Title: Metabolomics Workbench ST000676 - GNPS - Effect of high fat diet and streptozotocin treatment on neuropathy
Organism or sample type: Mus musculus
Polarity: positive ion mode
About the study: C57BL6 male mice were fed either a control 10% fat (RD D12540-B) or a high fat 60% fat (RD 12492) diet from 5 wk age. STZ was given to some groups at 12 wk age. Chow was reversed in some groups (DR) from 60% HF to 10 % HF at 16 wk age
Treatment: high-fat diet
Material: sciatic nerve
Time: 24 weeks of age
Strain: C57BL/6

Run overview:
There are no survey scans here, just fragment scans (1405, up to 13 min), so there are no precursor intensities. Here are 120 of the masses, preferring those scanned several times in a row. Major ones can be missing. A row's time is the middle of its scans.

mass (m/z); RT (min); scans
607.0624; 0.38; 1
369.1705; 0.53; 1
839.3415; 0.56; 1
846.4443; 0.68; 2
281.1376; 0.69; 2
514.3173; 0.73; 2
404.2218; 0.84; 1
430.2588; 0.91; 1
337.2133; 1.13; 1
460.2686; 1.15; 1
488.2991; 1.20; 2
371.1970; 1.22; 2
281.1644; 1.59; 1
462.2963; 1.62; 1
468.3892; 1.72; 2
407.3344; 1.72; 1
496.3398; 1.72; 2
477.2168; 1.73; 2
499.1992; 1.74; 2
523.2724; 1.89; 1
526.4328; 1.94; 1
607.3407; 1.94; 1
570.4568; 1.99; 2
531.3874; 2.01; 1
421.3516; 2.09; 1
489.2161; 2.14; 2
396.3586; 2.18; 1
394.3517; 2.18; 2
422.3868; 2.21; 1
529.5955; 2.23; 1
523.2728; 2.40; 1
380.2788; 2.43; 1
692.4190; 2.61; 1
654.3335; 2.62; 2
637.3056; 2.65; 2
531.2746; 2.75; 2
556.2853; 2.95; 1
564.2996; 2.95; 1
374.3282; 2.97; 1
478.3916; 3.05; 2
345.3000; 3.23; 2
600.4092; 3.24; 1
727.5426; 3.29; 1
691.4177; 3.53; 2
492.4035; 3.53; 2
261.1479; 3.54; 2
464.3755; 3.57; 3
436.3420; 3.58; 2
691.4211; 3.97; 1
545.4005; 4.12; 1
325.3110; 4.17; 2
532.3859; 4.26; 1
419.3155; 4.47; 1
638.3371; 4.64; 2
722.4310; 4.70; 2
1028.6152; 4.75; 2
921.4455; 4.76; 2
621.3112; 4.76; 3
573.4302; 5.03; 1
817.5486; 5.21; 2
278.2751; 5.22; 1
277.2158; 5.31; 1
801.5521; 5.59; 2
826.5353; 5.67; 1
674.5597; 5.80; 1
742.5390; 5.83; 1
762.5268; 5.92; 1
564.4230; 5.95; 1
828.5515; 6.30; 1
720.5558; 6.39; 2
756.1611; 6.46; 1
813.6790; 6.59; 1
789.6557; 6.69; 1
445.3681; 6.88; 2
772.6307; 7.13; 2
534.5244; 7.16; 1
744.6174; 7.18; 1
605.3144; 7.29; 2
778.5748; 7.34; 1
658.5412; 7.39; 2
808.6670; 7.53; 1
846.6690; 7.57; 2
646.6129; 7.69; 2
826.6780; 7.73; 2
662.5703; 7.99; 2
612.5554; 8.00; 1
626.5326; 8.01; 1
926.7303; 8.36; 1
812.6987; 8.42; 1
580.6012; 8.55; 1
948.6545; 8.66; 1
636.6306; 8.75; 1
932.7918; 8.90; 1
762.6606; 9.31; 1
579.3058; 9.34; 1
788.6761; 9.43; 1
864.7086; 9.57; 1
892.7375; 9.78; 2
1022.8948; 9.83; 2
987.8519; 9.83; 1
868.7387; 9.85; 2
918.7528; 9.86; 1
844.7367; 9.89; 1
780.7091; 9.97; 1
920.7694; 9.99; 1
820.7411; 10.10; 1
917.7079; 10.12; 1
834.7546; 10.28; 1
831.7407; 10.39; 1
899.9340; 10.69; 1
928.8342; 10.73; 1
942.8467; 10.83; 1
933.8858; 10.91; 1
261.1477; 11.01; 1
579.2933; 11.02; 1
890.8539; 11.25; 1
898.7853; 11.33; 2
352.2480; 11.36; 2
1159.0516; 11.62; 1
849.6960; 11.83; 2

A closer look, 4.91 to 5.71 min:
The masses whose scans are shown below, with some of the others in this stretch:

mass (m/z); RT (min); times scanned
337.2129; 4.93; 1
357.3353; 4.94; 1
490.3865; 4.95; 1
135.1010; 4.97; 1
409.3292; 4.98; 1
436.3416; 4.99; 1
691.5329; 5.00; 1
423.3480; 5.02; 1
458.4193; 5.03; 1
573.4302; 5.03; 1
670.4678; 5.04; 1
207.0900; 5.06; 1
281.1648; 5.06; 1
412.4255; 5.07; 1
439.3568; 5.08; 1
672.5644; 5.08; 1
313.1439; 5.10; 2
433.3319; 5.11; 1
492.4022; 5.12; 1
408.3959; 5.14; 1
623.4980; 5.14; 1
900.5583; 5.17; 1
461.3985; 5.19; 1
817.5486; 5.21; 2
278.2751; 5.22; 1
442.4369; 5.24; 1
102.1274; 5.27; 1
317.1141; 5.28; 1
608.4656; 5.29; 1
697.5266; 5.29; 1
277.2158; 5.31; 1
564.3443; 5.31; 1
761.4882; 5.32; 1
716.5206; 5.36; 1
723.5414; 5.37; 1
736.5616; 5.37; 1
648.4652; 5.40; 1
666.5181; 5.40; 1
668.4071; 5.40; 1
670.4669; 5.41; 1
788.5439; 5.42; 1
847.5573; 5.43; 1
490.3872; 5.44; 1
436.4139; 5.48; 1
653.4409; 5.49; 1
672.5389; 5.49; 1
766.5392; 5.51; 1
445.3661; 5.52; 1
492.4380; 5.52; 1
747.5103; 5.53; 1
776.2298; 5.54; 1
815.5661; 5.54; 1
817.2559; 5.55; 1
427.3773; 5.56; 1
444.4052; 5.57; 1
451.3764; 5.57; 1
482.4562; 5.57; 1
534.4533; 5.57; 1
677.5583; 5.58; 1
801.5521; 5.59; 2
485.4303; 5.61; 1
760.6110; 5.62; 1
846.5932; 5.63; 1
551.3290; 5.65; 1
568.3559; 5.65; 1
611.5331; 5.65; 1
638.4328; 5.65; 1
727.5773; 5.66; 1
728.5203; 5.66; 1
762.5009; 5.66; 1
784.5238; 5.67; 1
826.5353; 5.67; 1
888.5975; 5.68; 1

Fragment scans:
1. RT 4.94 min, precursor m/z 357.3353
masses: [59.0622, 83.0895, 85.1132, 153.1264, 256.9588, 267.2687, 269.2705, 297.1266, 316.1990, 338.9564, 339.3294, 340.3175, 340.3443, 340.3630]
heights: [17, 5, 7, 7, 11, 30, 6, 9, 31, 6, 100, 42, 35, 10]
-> Composition C22H45O3+; not identified further. A better scan would help confirm this.

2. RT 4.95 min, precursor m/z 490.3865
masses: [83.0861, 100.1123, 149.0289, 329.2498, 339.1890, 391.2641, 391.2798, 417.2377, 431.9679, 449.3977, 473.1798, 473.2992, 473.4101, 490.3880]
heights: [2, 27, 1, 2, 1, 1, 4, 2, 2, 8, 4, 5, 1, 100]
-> Fragments with one fitting formula: 100.1123 C6H14N+, 83.0861 C6H11+.

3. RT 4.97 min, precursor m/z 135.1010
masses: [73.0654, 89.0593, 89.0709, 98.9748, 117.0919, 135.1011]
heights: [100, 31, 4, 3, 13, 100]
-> [M+H]+ of C6H14O3; a weak lead is 2-(2-Ethoxyethoxy)ethanol, CCOCCOCCO or something close to it. Class: Organooxygen compounds.
Peak assignments: 135.1011 = C6H15O3+ precursor; 89.0593 = C4H9O2+ loss of C2H6O; 73.0654 = C4H9O+ loss of C2H6O2
Chance of each structure for C6H14O3 [M+H]+: 47% 2-(2-Ethoxyethoxy)ethanol, CCOCCOCCO; 53% something else

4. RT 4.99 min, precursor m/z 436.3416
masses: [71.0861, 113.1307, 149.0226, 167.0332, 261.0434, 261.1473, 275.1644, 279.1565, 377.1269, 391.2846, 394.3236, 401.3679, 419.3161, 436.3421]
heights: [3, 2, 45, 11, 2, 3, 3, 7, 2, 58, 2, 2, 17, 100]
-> Likely formula C26H42O4 ([M+NH4]+, ion C26H46NO4+).
Peak assignments: 436.3421 = C26H46NO4+ precursor; 419.3161 = C26H43O4+ loss of NH3; 391.2846 = C24H39O4+ loss of C2H7N; 279.1565 = C16H23O4+; 167.0332 = C8H7O4+; 149.0226 = C8H5O3+; 71.0861 = C5H11+

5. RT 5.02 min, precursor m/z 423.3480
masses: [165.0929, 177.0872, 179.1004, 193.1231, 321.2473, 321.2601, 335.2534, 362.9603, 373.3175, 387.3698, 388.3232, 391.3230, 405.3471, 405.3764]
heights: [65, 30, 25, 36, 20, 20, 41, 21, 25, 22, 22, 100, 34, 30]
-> Precursor loses HCl to 387.3698.

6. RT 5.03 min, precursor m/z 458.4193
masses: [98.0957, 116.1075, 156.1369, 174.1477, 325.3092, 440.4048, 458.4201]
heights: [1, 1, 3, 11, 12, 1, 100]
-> Likely formula C27H55NO4 ([M+H]+, ion C27H56NO4+).
Peak assignments: 458.4201 = C27H56NO4+ precursor; 325.3092 = C21H41O2+; 174.1477 = C9H20NO2+; 156.1369 = C9H18NO+; 116.1075 = C6H14NO+; 98.0957 = C6H12N+
Chance of each structure for C27H55NO4 [M+H]+: 10% CCCCCCCCCCCCCCCCCC(=O)OC(C)CN(CC(C)O)CC(C)O (in silico); 90% something else

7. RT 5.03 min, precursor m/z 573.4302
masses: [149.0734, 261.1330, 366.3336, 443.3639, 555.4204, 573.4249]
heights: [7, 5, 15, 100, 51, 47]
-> Likely formula C31H60N2O5S ([M+H]+, ion C31H61N2O5S+). Class: Fatty Acyls.
Peak assignments: 573.4249 = C31H61N2O5S+ precursor; 555.4204 = C31H59N2O4S+ loss of H2O; 366.3336 = C23H44NO2+; 149.0734 = C5H13N2OS+
Chance of each structure for C31H60N2O5S [M+H]+: 21% CCCCCCCCCCCCCCCCCCCC(=O)SCCNC(=O)CCNC(=O)C(O)C(C)(C)CO (in silico); 79% something else

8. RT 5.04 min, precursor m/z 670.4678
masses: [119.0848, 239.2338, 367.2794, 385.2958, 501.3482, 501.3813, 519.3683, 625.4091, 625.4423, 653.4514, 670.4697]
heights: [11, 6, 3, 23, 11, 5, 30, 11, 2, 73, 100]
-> Precursor loses C2H7N to 625.4091. Fragments with one fitting formula: 119.0848 C9H11+.

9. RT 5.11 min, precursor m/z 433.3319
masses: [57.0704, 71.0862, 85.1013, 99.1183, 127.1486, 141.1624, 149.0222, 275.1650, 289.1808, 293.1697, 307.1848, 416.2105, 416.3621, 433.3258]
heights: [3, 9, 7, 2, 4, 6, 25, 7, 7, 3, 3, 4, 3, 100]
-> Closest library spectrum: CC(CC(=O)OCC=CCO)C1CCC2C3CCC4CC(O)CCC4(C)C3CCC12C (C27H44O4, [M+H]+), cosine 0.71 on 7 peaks; too weak to name it. Fragments with one fitting formula: 141.1624 C10H21+, 127.1486 C9H19+, 85.1013 C6H13+, 71.0862 C5H11+, 57.0704 C4H9+.

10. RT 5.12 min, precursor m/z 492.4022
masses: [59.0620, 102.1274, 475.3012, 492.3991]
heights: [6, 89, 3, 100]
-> Formula candidates: C30H54NO4+ 0.11. Fragments with one fitting formula: 102.1274 C6H16N+.

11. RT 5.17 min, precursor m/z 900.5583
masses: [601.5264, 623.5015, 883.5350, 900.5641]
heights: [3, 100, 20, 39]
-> Level 3: PI 38:6 | C47H79O13P | [M+NH4]+.
Peak assignments: 900.5641 = C47H83NO13P+ precursor; 883.5350 = C47H80O13P+ loss of NH3

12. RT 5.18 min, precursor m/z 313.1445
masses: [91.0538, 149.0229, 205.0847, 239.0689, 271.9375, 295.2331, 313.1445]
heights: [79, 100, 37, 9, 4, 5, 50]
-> [M+H]+ of C19H20O4; probably Benzyl butyl phthalate, CCCCOC(=O)c1ccccc1C(=O)OCc1ccccc1 or a near isomer. Class: Benzene and substituted derivatives.
Peak assignments: 313.1445 = C19H21O4+ precursor; 239.0689 = C15H11O3+ loss of C4H10O; 205.0847 = C12H13O3+; 149.0229 = C8H5O3+; 91.0538 = C7H7+
Chance of each structure for C19H20O4 [M+H]+: 45% Benzyl butyl phthalate, CCCCOC(=O)c1ccccc1C(=O)OCc1ccccc1; 55% something else

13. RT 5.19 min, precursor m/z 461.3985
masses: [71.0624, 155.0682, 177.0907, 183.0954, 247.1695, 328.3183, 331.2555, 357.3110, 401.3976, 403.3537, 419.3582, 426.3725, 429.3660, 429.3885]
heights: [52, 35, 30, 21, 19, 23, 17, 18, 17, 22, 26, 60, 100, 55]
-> Best ion formula, uncertain: C30H53O3+.

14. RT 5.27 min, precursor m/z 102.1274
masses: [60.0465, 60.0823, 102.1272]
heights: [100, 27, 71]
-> Best ion formula, uncertain: C6H16N+.

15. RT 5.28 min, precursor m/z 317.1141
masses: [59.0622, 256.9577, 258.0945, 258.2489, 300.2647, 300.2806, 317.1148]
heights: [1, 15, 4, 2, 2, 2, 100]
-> Best ion formula, uncertain: C16H22KO4+. Another ion of the same compound would help confirm this.

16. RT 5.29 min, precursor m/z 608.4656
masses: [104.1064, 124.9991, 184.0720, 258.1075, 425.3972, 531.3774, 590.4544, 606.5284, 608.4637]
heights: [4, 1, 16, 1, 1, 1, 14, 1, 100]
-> Level 3: LPC 24:0 | C32H66NO7P | [M+H]+.
Peak assignments: 608.4637 = C32H67NO7P+ precursor; 590.4544 = C32H65NO6P+ loss of H2O; 425.3972 = C27H53O3+; 184.0720 = C5H15NO4P+; 104.1064 = C5H14NO+

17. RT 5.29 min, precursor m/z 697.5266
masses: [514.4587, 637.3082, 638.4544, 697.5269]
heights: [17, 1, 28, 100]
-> Best ion formula, uncertain: C37H75N2NaO6P+. A better scan would help confirm this.

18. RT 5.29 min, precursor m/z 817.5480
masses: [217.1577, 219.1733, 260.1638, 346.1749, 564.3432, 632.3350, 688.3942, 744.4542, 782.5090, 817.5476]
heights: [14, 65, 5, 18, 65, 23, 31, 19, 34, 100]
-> Likely formula C48H69N3O7 ([M+NH4]+, ion C48H73N4O7+). Class: Benzene and substituted derivatives.
Peak assignments: 817.5476 = C48H73N4O7+ precursor; 782.5090 = C48H68N3O6+ loss of H2O + NH3; 744.4542 = C44H62N3O7+ loss of C4H11N; 688.3942 = C40H54N3O7+; 564.3432 = C33H46N3O5+; 346.1749 = C18H24N3O4+; 260.1638 = C16H22NO2+; 219.1733 = C15H23O+; 217.1577 = C15H21O+
Chance of each structure for C48H69N3O7 [M+NH4]+: 12% CC(C)(C)c1cc(Cn2c(=O)n(Cc3cc(C(C)(C)C)c(O)c(C(C)(C)C)c3)c(=O)n(C(O)c3cc(C(C)(C)C)c(O)c(C(C)(C)C)c3)c2=O)cc(C(C)(C)C)c1O (in silico); 4% CC(C)(C)c1cc(Cn2c(=O)n(Cc3cc(C(C)(C)C)c(O)c(C(C)(C)C)c3)c(=O)n(Cc3cc(C(C)(C)C)c(O)c(C(C)(C)CO)c3)c2=O)cc(C(C)(C)C)c1O (in silico); 84% something else

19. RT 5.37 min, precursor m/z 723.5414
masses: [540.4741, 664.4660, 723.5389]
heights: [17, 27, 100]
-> Tentatively the lipid SM 34:2;O2 (C39H77N2O6P, [M+Na]+).
Peak assignments: 723.5389 = C39H77N2NaO6P+ precursor; 664.4660 = C36H68NNaO6P+ loss of C3H9N

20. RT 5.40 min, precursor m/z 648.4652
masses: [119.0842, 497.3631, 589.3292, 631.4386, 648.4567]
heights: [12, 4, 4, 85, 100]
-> Precursor loses NH3 to 631.4386. Fragments with one fitting formula: 119.0842 C9H11+.

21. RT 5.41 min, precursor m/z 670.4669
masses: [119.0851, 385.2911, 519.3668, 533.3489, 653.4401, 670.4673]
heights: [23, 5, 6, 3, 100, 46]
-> Likely formula C40H60O7 ([M+NH4]+, ion C40H64NO7+).
Peak assignments: 670.4673 = C40H64NO7+ precursor; 653.4401 = C40H61O7+ loss of NH3; 519.3668 = C31H51O6+; 119.0851 = C9H11+

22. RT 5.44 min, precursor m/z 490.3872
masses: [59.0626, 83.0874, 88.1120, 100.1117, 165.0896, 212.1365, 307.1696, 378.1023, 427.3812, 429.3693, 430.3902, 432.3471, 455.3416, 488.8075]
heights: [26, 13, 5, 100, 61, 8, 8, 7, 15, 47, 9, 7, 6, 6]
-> Formula candidates: C30H52NO4+ 0.45. Fragments with one fitting formula: 100.1117 C6H14N+, 88.1120 C5H14N+.

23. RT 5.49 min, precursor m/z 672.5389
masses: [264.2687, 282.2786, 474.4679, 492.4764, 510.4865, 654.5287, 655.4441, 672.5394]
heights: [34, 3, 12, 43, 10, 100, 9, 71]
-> Fragments are those of a hexosylceramide. Mass fits HexCer 18:1;O2/14:0, C38H73NO8, as [M+H]+. Double-bond positions are not determined.
Peak assignments: 672.5394 = C38H74NO8+ precursor; 654.5287 = C38H72NO7+ loss of H2O; 510.4865 = C32H64NO3+; 492.4764 = C32H62NO2+; 474.4679 = C32H60NO+; 264.2687 = C18H34N+

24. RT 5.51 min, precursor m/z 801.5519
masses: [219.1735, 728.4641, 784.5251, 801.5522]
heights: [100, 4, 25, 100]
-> [M+NH4]+ of C48H69N3O6; best candidate, uncertain: Irganox 3114, CC(C)(C)c1cc(Cn2c(=O)n(Cc3cc(C(C)(C)C)c(O)c(C(C)(C)C)c3)c(=O)n(Cc3cc(C(C)(C)C)c(O)c(C(C)(C)C)c3)c2=O)cc(C(C)(C)C)c1O. Class: Benzene and substituted derivatives.
Peak assignments: 801.5522 = C48H73N4O6+ precursor; 784.5251 = C48H70N3O6+ loss of NH3; 219.1735 = C15H23O+
Chance of each structure for C48H69N3O6 [M+NH4]+: 66% Irganox 3114, CC(C)(C)c1cc(Cn2c(=O)n(Cc3cc(C(C)(C)C)c(O)c(C(C)(C)C)c3)c(=O)n(Cc3cc(C(C)(C)C)c(O)c(C(C)(C)C)c3)c2=O)cc(C(C)(C)C)c1O; 34% something else

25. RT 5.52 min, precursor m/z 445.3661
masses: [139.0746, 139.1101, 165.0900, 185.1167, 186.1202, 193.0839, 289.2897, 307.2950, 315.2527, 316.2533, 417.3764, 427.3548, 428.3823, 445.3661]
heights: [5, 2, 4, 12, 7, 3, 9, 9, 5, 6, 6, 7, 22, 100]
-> Best ion formula, uncertain: C29H49O3+. This spectrum alone may not be enough to confirm it.

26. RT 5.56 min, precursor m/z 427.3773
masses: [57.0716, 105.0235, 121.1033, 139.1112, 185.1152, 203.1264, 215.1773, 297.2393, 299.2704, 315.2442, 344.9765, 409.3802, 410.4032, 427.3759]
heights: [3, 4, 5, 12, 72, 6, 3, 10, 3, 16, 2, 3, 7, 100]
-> Composition C26H51O4+; not identified further. A better scan would help confirm this.

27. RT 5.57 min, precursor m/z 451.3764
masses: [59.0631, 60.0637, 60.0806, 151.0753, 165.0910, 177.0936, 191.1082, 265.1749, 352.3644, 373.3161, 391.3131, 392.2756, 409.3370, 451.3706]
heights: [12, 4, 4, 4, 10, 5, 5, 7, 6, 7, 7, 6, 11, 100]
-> Fragments with one fitting formula: 60.0806 C3H10N+.

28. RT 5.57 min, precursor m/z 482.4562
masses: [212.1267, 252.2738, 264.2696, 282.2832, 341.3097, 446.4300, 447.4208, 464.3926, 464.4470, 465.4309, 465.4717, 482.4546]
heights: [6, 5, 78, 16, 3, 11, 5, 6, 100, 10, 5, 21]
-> Composition C30H60NO3+; not identified further. A better scan would help confirm this.

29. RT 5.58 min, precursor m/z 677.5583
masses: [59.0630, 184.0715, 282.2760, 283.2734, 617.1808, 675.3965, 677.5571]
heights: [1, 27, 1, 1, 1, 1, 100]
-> sphingomyelin; SM 32:0;O2; C37H77N2O6P; [M+H]+.
Peak assignments: 677.5571 = C37H78N2O6P+ precursor; 283.2734 = C17H35N2O+

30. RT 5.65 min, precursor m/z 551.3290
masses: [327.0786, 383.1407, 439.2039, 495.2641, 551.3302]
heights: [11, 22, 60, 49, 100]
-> Likely formula C34H47O4P ([M+H]+, ion C34H48O4P+). Class: Organic phosphoric acids and derivatives.
Peak assignments: 551.3302 = C34H48O4P+ precursor; 495.2641 = C30H40O4P+ loss of C4H8; 439.2039 = C26H32O4P+; 383.1407 = C22H24O4P+; 327.0786 = C18H16O4P+
Chance of each structure for C34H47O4P [M+H]+: 54% bis(2,4-ditert-butylphenyl) phenyl phosphate, CC(C)(C)c1ccc(OP(=O)(Oc2ccccc2)Oc2ccc(C(C)(C)C)cc2C(C)(C)C)c(C(C)(C)C)c1; 46% something else

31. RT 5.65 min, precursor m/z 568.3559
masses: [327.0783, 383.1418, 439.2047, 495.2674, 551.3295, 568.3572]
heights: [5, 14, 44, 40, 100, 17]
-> Comes out with scan 30, and together they fit one molecule, C34H47O4P, as [M+H]+ there and [M+NH4]+ here. So this ion is probably C34H51NO4P+.
Peak assignments: 568.3572 = C34H51NO4P+ precursor; 551.3295 = C34H48O4P+ loss of NH3; 327.0783 = C18H16O4P+

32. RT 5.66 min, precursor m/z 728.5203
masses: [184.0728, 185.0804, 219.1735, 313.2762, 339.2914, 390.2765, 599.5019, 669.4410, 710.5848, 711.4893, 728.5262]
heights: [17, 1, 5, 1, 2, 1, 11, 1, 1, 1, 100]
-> Formula candidates: C38H76NNaO8P+ 0.65. Top candidate: [M+Na]+ of C38H76NO8P. If C38H76NNaO8P+: fragment formulas: 711.4893 C38H73NaO8P+, 669.4410 C35H67NaO8P+, 219.1735 C15H23O+.

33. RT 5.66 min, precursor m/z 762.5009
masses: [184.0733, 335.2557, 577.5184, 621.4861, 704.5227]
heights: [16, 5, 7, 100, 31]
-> Composition C43H73NO8P+; not identified further. Class: Glycerophospholipids.
Peak assignments: 621.4861 = C41H65O4+; 577.5184 = C37H69O4+; 335.2557 = C21H35O3+; 184.0733 = C5H15NO4P+

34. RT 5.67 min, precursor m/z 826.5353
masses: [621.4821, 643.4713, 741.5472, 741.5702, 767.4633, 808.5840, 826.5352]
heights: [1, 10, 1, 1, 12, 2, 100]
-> Likely formula C46H78NO8P ([M+Na]+, ion C46H78NNaO8P+).
Peak assignments: 826.5352 = C46H78NNaO8P+ precursor; 767.4633 = C43H69NaO8P+ loss of C3H9N

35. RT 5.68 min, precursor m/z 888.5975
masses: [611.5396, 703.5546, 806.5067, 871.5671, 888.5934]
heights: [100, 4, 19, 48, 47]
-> Likely formula C47H83O12P ([M+NH4]+, ion C47H87NO12P+).
Peak assignments: 888.5934 = C47H87NO12P+ precursor; 871.5671 = C47H84O12P+ loss of NH3; 806.5067 = C45H75O10P+•; 611.5396 = C41H71O3+

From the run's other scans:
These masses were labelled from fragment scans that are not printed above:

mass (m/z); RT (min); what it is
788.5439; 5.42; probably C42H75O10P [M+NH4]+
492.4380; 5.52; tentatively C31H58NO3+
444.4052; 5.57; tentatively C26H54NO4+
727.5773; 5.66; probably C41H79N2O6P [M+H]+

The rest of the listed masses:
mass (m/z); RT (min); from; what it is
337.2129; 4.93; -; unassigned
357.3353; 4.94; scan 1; probably C22H45O3+
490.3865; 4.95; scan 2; unassigned
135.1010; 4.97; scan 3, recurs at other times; tentatively 2-(2-Ethoxyethoxy)ethanol or an isomer, C6H14O3 [M+H]+, usually a lab contaminant (perhaps background, or a peak's tail)
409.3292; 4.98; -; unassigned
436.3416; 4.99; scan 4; probably C26H42O4 [M+NH4]+
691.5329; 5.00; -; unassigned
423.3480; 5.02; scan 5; unassigned
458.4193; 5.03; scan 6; probably C27H55NO4 [M+H]+
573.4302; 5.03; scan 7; probably C31H60N2O5S [M+H]+
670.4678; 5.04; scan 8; unassigned
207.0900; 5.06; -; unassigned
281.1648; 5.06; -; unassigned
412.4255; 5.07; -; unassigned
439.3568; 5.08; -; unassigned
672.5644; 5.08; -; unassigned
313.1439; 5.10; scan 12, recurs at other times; likely Benzyl butyl phthalate or an isomer, C19H20O4 [M+H]+, usually a lab contaminant (perhaps background, or a peak's tail)
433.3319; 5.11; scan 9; unassigned
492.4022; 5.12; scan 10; unassigned
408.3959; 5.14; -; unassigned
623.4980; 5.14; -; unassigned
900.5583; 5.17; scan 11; PI 38:6, C47H79O13P [M+NH4]+
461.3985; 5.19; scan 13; tentatively C30H53O3+
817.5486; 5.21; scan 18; probably C48H69N3O7 [M+NH4]+
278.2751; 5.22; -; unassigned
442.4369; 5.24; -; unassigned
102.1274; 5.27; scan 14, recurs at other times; tentatively C6H16N+ (perhaps background, or a peak's tail)
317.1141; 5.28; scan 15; tentatively C16H22KO4+
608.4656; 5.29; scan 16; LPC 24:0, C32H66NO7P [M+H]+
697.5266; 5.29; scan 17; tentatively C37H75N2NaO6P+
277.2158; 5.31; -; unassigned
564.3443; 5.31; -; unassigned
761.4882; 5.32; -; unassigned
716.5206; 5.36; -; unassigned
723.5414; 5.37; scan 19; tentatively SM 34:2;O2, C39H77N2O6P [M+Na]+
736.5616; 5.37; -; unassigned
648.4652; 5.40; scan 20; unassigned
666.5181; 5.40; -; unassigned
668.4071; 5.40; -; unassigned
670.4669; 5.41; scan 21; probably C40H60O7 [M+NH4]+
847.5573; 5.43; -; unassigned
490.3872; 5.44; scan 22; unassigned
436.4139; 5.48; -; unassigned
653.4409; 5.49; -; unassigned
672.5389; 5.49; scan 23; HexCer 18:1;O2/14:0, C38H73NO8 [M+H]+
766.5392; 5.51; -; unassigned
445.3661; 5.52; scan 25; tentatively C29H49O3+
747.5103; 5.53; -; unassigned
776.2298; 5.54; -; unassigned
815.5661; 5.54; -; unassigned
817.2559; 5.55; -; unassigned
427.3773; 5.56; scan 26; probably C26H51O4+
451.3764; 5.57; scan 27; unassigned
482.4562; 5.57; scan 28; probably C30H60NO3+
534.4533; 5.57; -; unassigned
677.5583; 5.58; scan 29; SM 32:0;O2, C37H77N2O6P [M+H]+
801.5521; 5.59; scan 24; tentatively Irganox 3114, C48H69N3O6 [M+NH4]+, usually a lab contaminant
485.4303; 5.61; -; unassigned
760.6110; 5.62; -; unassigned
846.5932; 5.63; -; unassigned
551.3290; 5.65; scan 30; probably C34H47O4P [M+H]+
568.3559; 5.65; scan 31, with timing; probably [M+NH4]+ of the molecule that gives 551.3290 (C34H47O4P)
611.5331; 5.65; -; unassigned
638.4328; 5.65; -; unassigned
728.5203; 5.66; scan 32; unassigned
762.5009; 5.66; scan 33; C43H73NO8P+
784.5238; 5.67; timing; probably [M+H]+ of the molecule that gives 801.5521 (tentatively Irganox 3114), usually a lab contaminant
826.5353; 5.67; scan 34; probably C46H78NO8P [M+Na]+
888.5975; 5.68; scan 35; probably C47H83O12P [M+NH4]+

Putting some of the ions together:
- At 5.59 min, 2 masses probably come from one molecule, tentatively Irganox 3114 (C48H69N3O6), usually a lab contaminant: 801.5521 [M+NH4]+ and 784.5238 [M+H]+.
- At 5.65 min, 2 masses probably come from one molecule, C34H47O4P: 551.3290 [M+H]+ and 568.3559 [M+NH4]+.